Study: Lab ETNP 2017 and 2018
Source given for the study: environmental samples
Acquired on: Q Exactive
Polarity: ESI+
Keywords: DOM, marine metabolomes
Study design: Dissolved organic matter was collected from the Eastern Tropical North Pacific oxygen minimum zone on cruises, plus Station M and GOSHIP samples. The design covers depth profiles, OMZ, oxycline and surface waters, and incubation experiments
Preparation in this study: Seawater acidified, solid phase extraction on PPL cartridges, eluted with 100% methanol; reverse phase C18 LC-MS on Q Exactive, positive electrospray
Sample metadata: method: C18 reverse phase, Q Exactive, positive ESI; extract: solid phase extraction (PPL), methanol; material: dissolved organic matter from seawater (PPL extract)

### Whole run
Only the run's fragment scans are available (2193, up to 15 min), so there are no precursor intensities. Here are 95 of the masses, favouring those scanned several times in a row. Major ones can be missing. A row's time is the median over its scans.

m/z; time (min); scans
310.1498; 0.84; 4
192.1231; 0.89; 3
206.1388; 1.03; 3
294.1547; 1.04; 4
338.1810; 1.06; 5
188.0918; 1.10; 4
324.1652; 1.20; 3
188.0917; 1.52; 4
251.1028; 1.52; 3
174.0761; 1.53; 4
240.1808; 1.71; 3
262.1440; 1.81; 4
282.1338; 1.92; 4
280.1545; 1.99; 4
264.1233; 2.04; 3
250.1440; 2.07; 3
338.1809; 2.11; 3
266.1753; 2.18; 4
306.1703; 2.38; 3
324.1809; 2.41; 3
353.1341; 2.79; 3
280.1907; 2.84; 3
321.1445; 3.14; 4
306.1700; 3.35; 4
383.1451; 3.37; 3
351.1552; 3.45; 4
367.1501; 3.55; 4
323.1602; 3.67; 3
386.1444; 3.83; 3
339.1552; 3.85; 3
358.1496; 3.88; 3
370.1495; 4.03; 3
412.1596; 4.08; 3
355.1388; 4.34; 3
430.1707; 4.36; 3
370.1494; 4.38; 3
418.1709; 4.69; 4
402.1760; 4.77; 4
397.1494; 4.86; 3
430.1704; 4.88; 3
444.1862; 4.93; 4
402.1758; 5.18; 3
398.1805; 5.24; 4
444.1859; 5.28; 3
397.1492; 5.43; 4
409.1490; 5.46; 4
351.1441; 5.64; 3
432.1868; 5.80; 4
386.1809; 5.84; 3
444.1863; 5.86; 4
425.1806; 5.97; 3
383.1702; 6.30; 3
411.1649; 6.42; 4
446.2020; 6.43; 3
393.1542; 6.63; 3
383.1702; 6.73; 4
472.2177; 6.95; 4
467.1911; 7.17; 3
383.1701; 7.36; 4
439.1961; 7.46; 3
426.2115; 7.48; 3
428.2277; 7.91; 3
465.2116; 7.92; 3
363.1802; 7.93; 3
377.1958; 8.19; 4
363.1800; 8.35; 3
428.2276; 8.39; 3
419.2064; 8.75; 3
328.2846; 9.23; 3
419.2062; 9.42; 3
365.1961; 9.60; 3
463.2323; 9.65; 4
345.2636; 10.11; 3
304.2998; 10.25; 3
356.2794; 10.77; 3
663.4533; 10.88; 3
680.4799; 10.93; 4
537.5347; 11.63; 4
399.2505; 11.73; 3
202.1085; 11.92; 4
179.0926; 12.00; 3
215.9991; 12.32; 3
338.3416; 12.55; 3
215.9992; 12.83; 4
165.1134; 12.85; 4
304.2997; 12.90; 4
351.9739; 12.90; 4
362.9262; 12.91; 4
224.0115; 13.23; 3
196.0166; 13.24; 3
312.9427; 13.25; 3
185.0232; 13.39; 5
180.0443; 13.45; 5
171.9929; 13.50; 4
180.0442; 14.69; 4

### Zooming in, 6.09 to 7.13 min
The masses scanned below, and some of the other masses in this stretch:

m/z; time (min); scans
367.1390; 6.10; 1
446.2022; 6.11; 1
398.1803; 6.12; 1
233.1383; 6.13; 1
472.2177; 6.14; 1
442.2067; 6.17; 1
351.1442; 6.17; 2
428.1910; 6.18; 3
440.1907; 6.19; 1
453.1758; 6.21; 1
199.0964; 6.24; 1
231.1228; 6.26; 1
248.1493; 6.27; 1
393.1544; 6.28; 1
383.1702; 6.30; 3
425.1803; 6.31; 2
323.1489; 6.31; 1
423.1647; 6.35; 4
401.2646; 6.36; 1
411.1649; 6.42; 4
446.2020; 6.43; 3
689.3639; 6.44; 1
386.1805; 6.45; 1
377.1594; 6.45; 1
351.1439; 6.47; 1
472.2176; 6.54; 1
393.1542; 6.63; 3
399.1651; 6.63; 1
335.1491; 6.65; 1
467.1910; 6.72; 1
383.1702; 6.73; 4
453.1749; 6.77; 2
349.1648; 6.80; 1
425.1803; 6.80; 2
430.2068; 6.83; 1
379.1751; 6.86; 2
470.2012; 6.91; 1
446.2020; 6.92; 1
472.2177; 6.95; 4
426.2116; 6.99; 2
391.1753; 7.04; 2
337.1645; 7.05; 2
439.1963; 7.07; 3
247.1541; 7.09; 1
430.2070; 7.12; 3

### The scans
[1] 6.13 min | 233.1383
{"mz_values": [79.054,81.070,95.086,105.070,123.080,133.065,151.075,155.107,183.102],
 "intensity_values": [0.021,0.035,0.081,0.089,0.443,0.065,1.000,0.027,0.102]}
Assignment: C11H21O5+; most likely C11H20O5 as [M+H]+. No structure assigned.
Peak formulas, by exact mass: 183.102 C10H15O3+ | 151.075 C9H11O2+ | 133.065 C9H9O+ | 123.080 C8H11O+ | 105.070 C8H9+ | 95.086 C7H11+

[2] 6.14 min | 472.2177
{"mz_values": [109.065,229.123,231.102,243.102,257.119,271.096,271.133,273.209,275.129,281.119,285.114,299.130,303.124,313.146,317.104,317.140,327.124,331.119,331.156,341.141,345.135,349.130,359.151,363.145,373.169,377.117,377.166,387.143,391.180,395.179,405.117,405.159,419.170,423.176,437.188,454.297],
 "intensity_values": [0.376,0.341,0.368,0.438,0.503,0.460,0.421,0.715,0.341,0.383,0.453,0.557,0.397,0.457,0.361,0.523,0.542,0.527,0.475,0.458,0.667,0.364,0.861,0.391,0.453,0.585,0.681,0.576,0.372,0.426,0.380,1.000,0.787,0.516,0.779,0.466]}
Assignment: Composition C22H34NO10+; not identified further. A better scan would help confirm this.

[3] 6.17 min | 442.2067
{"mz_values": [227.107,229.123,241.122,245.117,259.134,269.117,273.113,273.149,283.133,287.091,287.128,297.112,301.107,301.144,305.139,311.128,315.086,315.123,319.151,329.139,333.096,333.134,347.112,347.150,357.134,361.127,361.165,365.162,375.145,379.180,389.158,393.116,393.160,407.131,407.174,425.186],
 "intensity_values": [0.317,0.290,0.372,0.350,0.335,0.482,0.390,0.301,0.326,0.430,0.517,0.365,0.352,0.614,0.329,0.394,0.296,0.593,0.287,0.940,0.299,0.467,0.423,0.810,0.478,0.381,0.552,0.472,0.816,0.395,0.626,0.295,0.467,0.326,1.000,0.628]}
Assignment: C21H32NO9+; most likely C21H28O9 as [M+NH4]+. No structure assigned.
Peak formulas, by exact mass: 361.165 C20H25O6+ | 361.127 C19H21O7+ | 357.134 C20H21O6+ | 347.150 C19H23O6+ | 347.112 C18H19O7+ | 333.134 C18H21O6+ | 329.139 C19H21O5+ | 315.123 C18H19O5+ | 311.128 C19H19O4+ | 305.139 C17H21O5+ | 301.144 C18H21O4+ | 297.112 C18H17O4+ | 283.133 C18H19O3+ | 273.149 C17H21O3+ | 259.134 C16H19O3+ | 245.117 C15H17O3+ | 241.122 C16H17O2+ | 229.123 C15H17O2+ | 227.107 C15H15O2+

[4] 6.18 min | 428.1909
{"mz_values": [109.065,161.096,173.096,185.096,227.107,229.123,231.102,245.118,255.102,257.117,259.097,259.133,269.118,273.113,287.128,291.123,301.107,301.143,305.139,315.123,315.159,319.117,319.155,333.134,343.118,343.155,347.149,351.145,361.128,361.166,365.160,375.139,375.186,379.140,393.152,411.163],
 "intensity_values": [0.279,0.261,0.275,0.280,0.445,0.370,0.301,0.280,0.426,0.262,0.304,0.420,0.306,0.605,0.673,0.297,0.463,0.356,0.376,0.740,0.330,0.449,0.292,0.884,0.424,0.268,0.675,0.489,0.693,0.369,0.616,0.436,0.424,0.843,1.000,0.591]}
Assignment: C20H30NO9+; most likely C20H26O9 as [M+NH4]+. No structure assigned.
Peak formulas, by exact mass: 379.140 C19H23O8+ | 365.160 C19H25O7+ | 361.128 C19H21O7+ | 351.145 C18H23O7+ | 347.149 C19H23O6+ | 343.118 C19H19O6+ | 333.134 C18H21O6+ | 319.155 C18H23O5+ | 319.117 C17H19O6+ | 315.159 C19H23O4+ | 315.123 C18H19O5+ | 305.139 C17H21O5+ | 301.143 C18H21O4+ | 301.107 C17H17O5+ | 291.123 C16H19O5+ | 287.128 C17H19O4+ | 269.118 C17H17O3+ | 259.133 C16H19O3+ | 245.118 C15H17O3+ | 231.102 C14H15O3+ | 229.123 C15H17O2+ | 227.107 C15H15O2+ | 185.096 C13H13O+ | 173.096 C12H13O+ | 161.096 C11H13O+ | 109.065 C7H9O+

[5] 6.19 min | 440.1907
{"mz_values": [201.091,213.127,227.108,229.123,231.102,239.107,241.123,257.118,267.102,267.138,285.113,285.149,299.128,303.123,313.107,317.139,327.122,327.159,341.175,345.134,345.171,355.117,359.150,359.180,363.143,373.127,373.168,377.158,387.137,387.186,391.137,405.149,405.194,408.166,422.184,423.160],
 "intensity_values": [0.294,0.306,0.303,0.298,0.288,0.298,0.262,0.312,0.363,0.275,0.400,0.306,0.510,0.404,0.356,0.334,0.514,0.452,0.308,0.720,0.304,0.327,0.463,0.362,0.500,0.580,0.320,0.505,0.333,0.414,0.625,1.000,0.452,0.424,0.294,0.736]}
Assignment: Composition C21H30NO9+; not identified further.

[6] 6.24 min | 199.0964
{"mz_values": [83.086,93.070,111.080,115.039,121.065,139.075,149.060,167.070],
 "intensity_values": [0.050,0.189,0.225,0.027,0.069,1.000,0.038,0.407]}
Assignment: Composition C10H15O4+; not identified further.
Peak formulas, by exact mass: 167.070 C9H11O3+ | 139.075 C8H11O2+ | 121.065 C8H9O+ | 111.080 C7H11O+ | 93.070 C7H9+ | 83.086 C6H11+

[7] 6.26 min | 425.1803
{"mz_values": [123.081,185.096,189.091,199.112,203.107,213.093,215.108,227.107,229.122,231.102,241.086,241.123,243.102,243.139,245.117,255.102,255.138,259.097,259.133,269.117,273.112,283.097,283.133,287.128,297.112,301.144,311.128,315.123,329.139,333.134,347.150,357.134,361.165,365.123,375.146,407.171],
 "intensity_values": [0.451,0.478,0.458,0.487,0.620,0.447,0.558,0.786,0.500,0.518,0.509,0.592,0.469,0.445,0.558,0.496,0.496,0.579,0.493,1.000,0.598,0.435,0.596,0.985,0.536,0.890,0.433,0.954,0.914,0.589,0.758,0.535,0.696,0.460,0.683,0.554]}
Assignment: C21H29O9+; most likely C21H28O9 as [M+H]+. No structure assigned.
Peak formulas, by exact mass: 407.171 C21H27O8+ | 365.123 C18H21O8+ | 361.165 C20H25O6+ | 357.134 C20H21O6+ | 347.150 C19H23O6+ | 329.139 C19H21O5+ | 315.123 C18H19O5+ | 311.128 C19H19O4+ | 301.144 C18H21O4+ | 297.112 C18H17O4+ | 287.128 C17H19O4+ | 283.133 C18H19O3+ | 273.112 C16H17O4+ | 259.133 C16H19O3+ | 259.097 C15H15O4+ | 255.138 C17H19O2+ | 245.117 C15H17O3+ | 243.139 C16H19O2+ | 243.102 C15H15O3+ | 231.102 C14H15O3+ | 229.122 C15H17O2+ | 227.107 C15H15O2+ | 215.108 C14H15O2+ | 203.107 C13H15O2+ | 199.112 C14H15O+ | 189.091 C12H13O2+ | 185.096 C13H13O+ | 123.081 C8H11O+

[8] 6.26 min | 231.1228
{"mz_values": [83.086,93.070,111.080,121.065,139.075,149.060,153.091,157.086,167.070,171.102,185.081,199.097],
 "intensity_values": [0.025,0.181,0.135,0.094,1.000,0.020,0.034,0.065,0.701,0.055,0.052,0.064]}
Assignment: C11H19O5+; most likely C11H18O5 as [M+H]+. No structure assigned.
Peak formulas, by exact mass: 199.097 C10H15O4+ | 185.081 C9H13O4+ | 171.102 C9H15O3+ | 167.070 C9H11O3+ | 157.086 C8H13O3+ | 139.075 C8H11O2+ | 121.065 C8H9O+ | 111.080 C7H11O+ | 93.070 C7H9+
Ranked candidates for C11H18O5 [M+H]+: dimethyl 4-oxononanedioate, COC(=O)CCCCC(=O)CCC(=O)OC, p=15% | none of these, p=85%

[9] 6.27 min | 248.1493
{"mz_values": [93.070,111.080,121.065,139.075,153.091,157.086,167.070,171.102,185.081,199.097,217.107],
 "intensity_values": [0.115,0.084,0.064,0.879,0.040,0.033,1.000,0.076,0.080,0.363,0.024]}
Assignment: Elutes with scan 8, and the two masses fit one molecule, C11H18O5, as [M+H]+ there and [M+NH4]+ here. The ion is then C11H22NO5+.
Peak formulas, by exact mass: 199.097 C10H15O4+ | 185.081 C9H13O4+ | 171.102 C9H15O3+ | 167.070 C9H11O3+ | 153.091 C9H13O2+ | 139.075 C8H11O2+ | 121.065 C8H9O+ | 111.080 C7H11O+ | 93.070 C7H9+

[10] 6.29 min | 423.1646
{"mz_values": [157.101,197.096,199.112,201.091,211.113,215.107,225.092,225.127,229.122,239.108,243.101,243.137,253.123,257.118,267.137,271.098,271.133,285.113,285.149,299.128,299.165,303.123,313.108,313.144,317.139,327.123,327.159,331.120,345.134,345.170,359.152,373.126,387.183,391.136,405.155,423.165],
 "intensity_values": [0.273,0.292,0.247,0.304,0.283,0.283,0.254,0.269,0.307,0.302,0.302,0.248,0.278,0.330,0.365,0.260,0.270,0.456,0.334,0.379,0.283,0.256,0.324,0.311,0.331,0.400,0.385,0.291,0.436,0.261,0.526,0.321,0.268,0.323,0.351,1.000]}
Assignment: C21H27O9+; most likely C21H26O9 as [M+H]+. No structure assigned.
Peak formulas, by exact mass: 423.165 precursor | 405.155 C21H25O8+ | 345.170 C20H25O5+ | 345.134 C19H21O6+ | 327.159 C20H23O4+ | 327.123 C19H19O5+ | 317.139 C18H21O5+ | 313.144 C19H21O4+ | 313.108 C18H17O5+ | 303.123 C17H19O5+ | 299.165 C19H23O3+ | 299.128 C18H19O4+ | 285.149 C18H21O3+ | 285.113 C17H17O4+ | 271.133 C17H19O3+ | 267.137 C18H19O2+ | 257.118 C16H17O3+ | 253.123 C17H17O2+ | 243.101 C15H15O3+ | 239.108 C16H15O2+ | 229.122 C15H17O2+ | 225.127 C16H17O+ | 215.107 C14H15O2+ | 211.113 C15H15O+ | 201.091 C13H13O2+ | 199.112 C14H15O+ | 197.096 C14H13O+ | 157.101 C12H13+

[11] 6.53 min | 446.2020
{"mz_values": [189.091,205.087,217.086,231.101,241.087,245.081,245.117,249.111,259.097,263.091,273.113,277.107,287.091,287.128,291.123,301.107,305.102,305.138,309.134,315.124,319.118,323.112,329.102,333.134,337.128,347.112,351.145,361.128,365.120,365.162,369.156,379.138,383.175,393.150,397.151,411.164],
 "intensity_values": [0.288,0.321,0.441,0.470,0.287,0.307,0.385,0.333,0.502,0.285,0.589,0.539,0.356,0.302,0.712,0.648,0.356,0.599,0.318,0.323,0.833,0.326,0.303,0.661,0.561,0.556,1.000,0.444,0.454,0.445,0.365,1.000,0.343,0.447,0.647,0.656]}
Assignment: C20H32NO10+; most likely C20H28O10 as [M+NH4]+. No structure assigned.
Peak formulas, by exact mass: 379.138 C19H23O8+ | 369.156 C18H25O8+ | 361.128 C19H21O7+ | 351.145 C18H23O7+ | 347.112 C18H19O7+ | 337.128 C17H21O7+ | 333.134 C18H21O6+ | 329.102 C18H17O6+ | 319.118 C17H19O6+ | 315.124 C18H19O5+ | 309.134 C16H21O6+ | 305.138 C17H21O5+ | 301.107 C17H17O5+ | 287.128 C17H19O4+ | 245.117 C15H17O3+ | 245.081 C14H13O4+ | 231.101 C14H15O3+ | 217.086 C13H13O3+ | 205.087 C12H13O3+ | 189.091 C12H13O2+

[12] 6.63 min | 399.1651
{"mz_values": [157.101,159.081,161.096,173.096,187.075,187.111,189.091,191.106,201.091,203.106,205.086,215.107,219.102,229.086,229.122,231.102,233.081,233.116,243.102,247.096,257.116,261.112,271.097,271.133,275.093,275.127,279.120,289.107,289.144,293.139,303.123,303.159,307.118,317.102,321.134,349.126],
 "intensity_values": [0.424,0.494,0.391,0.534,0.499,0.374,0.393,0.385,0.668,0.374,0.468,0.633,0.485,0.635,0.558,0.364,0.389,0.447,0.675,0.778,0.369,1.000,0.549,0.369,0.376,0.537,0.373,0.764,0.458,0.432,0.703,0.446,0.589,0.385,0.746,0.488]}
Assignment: C19H27O9+; most likely C19H26O9 as [M+H]+. No structure assigned.
Peak formulas, by exact mass: 321.134 C17H21O6+ | 317.102 C17H17O6+ | 307.118 C16H19O6+ | 303.159 C18H23O4+ | 303.123 C17H19O5+ | 293.139 C16H21O5+ | 289.144 C17H21O4+ | 289.107 C16H17O5+ | 271.133 C17H19O3+ | 271.097 C16H15O4+ | 261.112 C15H17O4+ | 247.096 C14H15O4+ | 233.081 C13H13O4+ | 231.102 C14H15O3+ | 229.122 C15H17O2+ | 219.102 C13H15O3+ | 215.107 C14H15O2+ | 205.086 C12H13O3+ | 203.106 C13H15O2+ | 201.091 C13H13O2+ | 191.106 C12H15O2+ | 189.091 C12H13O2+ | 187.111 C13H15O+ | 187.075 C12H11O2+ | 173.096 C12H13O+ | 161.096 C11H13O+ | 159.081 C11H11O+ | 157.101 C12H13+

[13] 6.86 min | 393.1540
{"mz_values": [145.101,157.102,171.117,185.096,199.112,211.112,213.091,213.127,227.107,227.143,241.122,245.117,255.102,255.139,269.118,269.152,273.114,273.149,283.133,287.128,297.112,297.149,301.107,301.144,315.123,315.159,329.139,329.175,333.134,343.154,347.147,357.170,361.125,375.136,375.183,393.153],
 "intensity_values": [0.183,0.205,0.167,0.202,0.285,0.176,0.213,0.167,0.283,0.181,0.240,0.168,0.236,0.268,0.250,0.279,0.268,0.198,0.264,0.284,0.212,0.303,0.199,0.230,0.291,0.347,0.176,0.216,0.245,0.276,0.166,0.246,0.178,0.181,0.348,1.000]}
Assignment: C20H25O8+; most likely C20H24O8 as [M+H]+. No structure assigned.
Peak formulas, by exact mass: 393.153 precursor | 333.134 C18H21O6+ | 329.139 C19H21O5+ | 315.159 C19H23O4+ | 315.123 C18H19O5+ | 301.144 C18H21O4+ | 301.107 C17H17O5+ | 297.149 C19H21O3+ | 297.112 C18H17O4+ | 287.128 C17H19O4+ | 283.133 C18H19O3+ | 273.149 C17H21O3+ | 269.118 C17H17O3+ | 255.139 C17H19O2+ | 255.102 C16H15O3+ | 245.117 C15H17O3+ | 241.122 C16H17O2+ | 227.143 C16H19O+ | 227.107 C15H15O2+ | 213.127 C15H17O+ | 213.091 C14H13O2+ | 211.112 C15H15O+ | 199.112 C14H15O+ | 185.096 C13H13O+ | 171.117 C13H15+ | 157.102 C12H13+ | 145.101 C11H13+

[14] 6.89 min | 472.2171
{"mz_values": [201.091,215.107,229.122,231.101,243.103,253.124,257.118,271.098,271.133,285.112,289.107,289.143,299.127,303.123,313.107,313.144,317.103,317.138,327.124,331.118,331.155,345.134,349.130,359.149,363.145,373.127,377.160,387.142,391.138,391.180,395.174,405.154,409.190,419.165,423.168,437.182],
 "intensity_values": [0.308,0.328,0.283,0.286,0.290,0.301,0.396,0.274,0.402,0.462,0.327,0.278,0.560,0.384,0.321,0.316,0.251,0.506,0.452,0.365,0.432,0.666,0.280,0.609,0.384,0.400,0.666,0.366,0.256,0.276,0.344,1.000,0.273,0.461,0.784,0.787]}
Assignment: C22H34NO10+; most likely C22H30O10 as [M+NH4]+. No structure assigned.

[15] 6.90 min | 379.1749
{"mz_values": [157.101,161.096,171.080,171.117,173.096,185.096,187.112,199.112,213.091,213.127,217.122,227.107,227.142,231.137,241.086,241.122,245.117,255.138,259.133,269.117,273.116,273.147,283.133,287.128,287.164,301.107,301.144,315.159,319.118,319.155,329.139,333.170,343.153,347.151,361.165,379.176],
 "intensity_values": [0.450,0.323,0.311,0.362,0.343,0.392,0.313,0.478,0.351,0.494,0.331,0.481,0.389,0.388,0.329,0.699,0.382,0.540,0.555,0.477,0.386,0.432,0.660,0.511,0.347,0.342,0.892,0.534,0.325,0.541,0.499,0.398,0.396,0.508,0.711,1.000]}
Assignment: Composition C20H27O7+; not identified further. A better scan would help confirm this.
Peak formulas, by exact mass: 379.176 precursor | 361.165 C20H25O6+ | 343.153 C20H23O5+ | 333.170 C19H25O5+ | 329.139 C19H21O5+ | 319.155 C18H23O5+ | 319.118 C17H19O6+ | 315.159 C19H23O4+ | 301.144 C18H21O4+ | 301.107 C17H17O5+ | 287.164 C18H23O3+ | 287.128 C17H19O4+ | 283.133 C18H19O3+ | 269.117 C17H17O3+ | 259.133 C16H19O3+ | 255.138 C17H19O2+ | 245.117 C15H17O3+ | 241.122 C16H17O2+ | 231.137 C15H19O2+ | 227.142 C16H19O+ | 227.107 C15H15O2+ | 217.122 C14H17O2+ | 213.127 C15H17O+ | 213.091 C14H13O2+ | 199.112 C14H15O+ | 187.112 C13H15O+ | 185.096 C13H13O+ | 173.096 C12H13O+ | 171.117 C13H15+ | 171.080 C12H11O+ | 161.096 C11H13O+ | 157.101 C12H13+

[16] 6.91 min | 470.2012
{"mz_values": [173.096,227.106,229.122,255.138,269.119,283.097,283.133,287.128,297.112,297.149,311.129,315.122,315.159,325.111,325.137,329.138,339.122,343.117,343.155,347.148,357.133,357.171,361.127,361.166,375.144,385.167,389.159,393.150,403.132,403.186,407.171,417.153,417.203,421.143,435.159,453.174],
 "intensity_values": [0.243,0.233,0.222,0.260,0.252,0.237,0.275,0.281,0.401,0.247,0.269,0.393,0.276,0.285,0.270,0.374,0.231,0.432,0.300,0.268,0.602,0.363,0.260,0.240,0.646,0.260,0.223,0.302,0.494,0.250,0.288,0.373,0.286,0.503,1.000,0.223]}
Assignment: Composition C22H32NO10+; not identified further.
Peak formulas, by exact mass: 417.153 C22H25O8+ | 407.171 C21H27O8+ | 389.159 C21H25O7+ | 375.144 C20H23O7+ | 357.171 C21H25O5+ | 357.133 C20H21O6+ | 343.155 C20H23O5+ | 343.117 C19H19O6+ | 339.122 C20H19O5+ | 329.138 C19H21O5+ | 315.159 C19H23O4+ | 311.129 C19H19O4+ | 297.149 C19H21O3+ | 287.128 C17H19O4+ | 255.138 C17H19O2+ | 229.122 C15H17O2+ | 227.106 C15H15O2+ | 173.096 C12H13O+

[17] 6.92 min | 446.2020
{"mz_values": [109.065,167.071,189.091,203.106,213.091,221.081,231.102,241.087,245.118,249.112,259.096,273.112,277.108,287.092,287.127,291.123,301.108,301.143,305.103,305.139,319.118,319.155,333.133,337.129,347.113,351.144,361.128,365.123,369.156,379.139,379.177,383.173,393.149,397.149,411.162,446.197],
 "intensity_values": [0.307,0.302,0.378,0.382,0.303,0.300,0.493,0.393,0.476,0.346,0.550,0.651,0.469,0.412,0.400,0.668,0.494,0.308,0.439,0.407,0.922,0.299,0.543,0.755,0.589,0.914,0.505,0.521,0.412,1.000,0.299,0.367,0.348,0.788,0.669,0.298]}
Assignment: Composition C20H32NO10+; not identified further.
Peak formulas, by exact mass: 446.197 precursor | 397.149 C19H25O9+ | 379.139 C19H23O8+ | 365.123 C18H21O8+ | 361.128 C19H21O7+ | 351.144 C18H23O7+ | 347.113 C18H19O7+ | 337.129 C17H21O7+ | 333.133 C18H21O6+ | 319.155 C18H23O5+ | 319.118 C17H19O6+ | 305.139 C17H21O5+ | 301.143 C18H21O4+ | 301.108 C17H17O5+ | 287.127 C17H19O4+ | 249.112 C14H17O4+ | 245.118 C15H17O3+ | 241.087 C15H13O3+ | 231.102 C14H15O3+ | 221.081 C12H13O4+ | 213.091 C14H13O2+ | 203.106 C13H15O2+ | 189.091 C12H13O2+ | 167.071 C9H11O3+ | 109.065 C7H9O+

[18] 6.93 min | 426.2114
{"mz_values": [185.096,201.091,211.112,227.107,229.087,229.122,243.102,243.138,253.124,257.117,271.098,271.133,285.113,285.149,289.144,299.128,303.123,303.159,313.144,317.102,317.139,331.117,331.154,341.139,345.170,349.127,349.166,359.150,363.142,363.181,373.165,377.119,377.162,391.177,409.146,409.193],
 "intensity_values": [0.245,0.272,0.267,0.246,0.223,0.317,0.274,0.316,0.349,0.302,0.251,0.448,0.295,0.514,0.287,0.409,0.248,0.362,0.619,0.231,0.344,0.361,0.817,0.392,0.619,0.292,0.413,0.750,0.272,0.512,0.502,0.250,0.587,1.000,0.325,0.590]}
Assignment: C21H32NO8+; most likely C21H28O8 as [M+NH4]+. No structure assigned.
Peak formulas, by exact mass: 373.165 C21H25O6+ | 363.181 C20H27O6+ | 359.150 C20H23O6+ | 345.170 C20H25O5+ | 341.139 C20H21O5+ | 331.154 C19H23O5+ | 331.117 C18H19O6+ | 317.139 C18H21O5+ | 313.144 C19H21O4+ | 303.159 C18H23O4+ | 299.128 C18H19O4+ | 289.144 C17H21O4+ | 285.149 C18H21O3+ | 243.138 C16H19O2+ | 229.122 C15H17O2+ | 229.087 C14H13O3+ | 227.107 C15H15O2+ | 211.112 C15H15O+ | 201.091 C13H13O2+ | 185.096 C13H13O+

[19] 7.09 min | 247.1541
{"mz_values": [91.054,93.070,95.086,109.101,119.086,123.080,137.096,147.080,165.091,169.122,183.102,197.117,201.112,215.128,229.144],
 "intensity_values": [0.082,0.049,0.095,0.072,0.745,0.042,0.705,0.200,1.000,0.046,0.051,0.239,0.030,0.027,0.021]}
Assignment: C12H23O5+; most likely C12H22O5 as [M+H]+. No structure assigned.
Peak formulas, by exact mass: 197.117 C11H17O3+ | 183.102 C10H15O3+ | 169.122 C10H17O2+ | 165.091 C10H13O2+ | 147.080 C10H11O+ | 137.096 C9H13O+ | 123.080 C8H11O+ | 119.086 C9H11+ | 109.101 C8H13+ | 95.086 C7H11+ | 93.070 C7H9+ | 91.054 C7H7+

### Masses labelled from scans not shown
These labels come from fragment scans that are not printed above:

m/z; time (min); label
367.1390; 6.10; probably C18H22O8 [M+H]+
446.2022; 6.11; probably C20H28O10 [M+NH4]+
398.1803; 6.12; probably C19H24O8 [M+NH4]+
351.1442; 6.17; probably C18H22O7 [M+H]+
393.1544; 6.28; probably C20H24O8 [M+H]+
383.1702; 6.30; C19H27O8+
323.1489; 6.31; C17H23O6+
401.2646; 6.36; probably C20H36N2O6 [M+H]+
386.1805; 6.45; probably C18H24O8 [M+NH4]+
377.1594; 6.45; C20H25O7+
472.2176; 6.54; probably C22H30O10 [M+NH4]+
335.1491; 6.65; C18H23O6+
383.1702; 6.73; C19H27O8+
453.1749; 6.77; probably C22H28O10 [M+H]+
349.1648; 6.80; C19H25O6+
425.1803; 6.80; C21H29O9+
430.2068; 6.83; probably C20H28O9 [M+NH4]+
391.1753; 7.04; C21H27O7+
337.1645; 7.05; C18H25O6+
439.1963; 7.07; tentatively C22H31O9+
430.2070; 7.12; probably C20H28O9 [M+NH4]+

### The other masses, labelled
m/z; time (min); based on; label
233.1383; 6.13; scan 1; probably C11H20O5 [M+H]+
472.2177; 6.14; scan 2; probably C22H34NO10+
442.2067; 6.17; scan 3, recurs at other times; probably C21H28O9 [M+NH4]+ (perhaps background, or a peak's tail)
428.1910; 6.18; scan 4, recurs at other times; probably C20H26O9 [M+NH4]+ (perhaps background, or a peak's tail)
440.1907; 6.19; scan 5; probably C21H30NO9+
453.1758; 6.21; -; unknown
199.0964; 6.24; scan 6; C10H15O4+
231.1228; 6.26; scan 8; probably C11H18O5 [M+H]+
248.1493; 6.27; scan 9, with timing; probably [M+NH4]+ of the molecule that gives 231.1228 (C11H18O5)
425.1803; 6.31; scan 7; probably C21H28O9 [M+H]+
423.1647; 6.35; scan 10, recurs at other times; probably C21H26O9 [M+H]+ (perhaps background, or a peak's tail)
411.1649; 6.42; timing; probably [M+H-H2O]+ of the molecule that gives 446.2020 (C20H28O10)
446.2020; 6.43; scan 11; probably C20H28O10 [M+NH4]+
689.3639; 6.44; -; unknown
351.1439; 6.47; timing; probably [M+H-H2O]+ of the molecule that gives 386.1805 (C18H24O8)
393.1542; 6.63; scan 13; probably C20H24O8 [M+H]+
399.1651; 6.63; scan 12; probably C19H26O9 [M+H]+
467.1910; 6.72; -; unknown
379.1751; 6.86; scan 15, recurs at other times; probably C20H27O7+ (perhaps background, or a peak's tail)
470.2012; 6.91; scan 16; C22H32NO10+
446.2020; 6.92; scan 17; C20H32NO10+
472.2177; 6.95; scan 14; probably C22H30O10 [M+NH4]+
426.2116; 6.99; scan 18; probably C21H28O8 [M+NH4]+
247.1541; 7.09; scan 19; probably C12H22O5 [M+H]+

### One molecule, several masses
- At 6.26 min, 2 masses probably come from one molecule, C11H18O5: 231.1228 [M+H]+ and 248.1493 [M+NH4]+.
- At 6.43 min, 2 masses probably come from one molecule, C20H28O10: 446.2020 [M+NH4]+ and 411.1649 [M+H-H2O]+.
- At 6.45 min, 2 masses probably come from one molecule, C18H24O8: 386.1805 [M+NH4]+ and 351.1439 [M+H-H2O]+.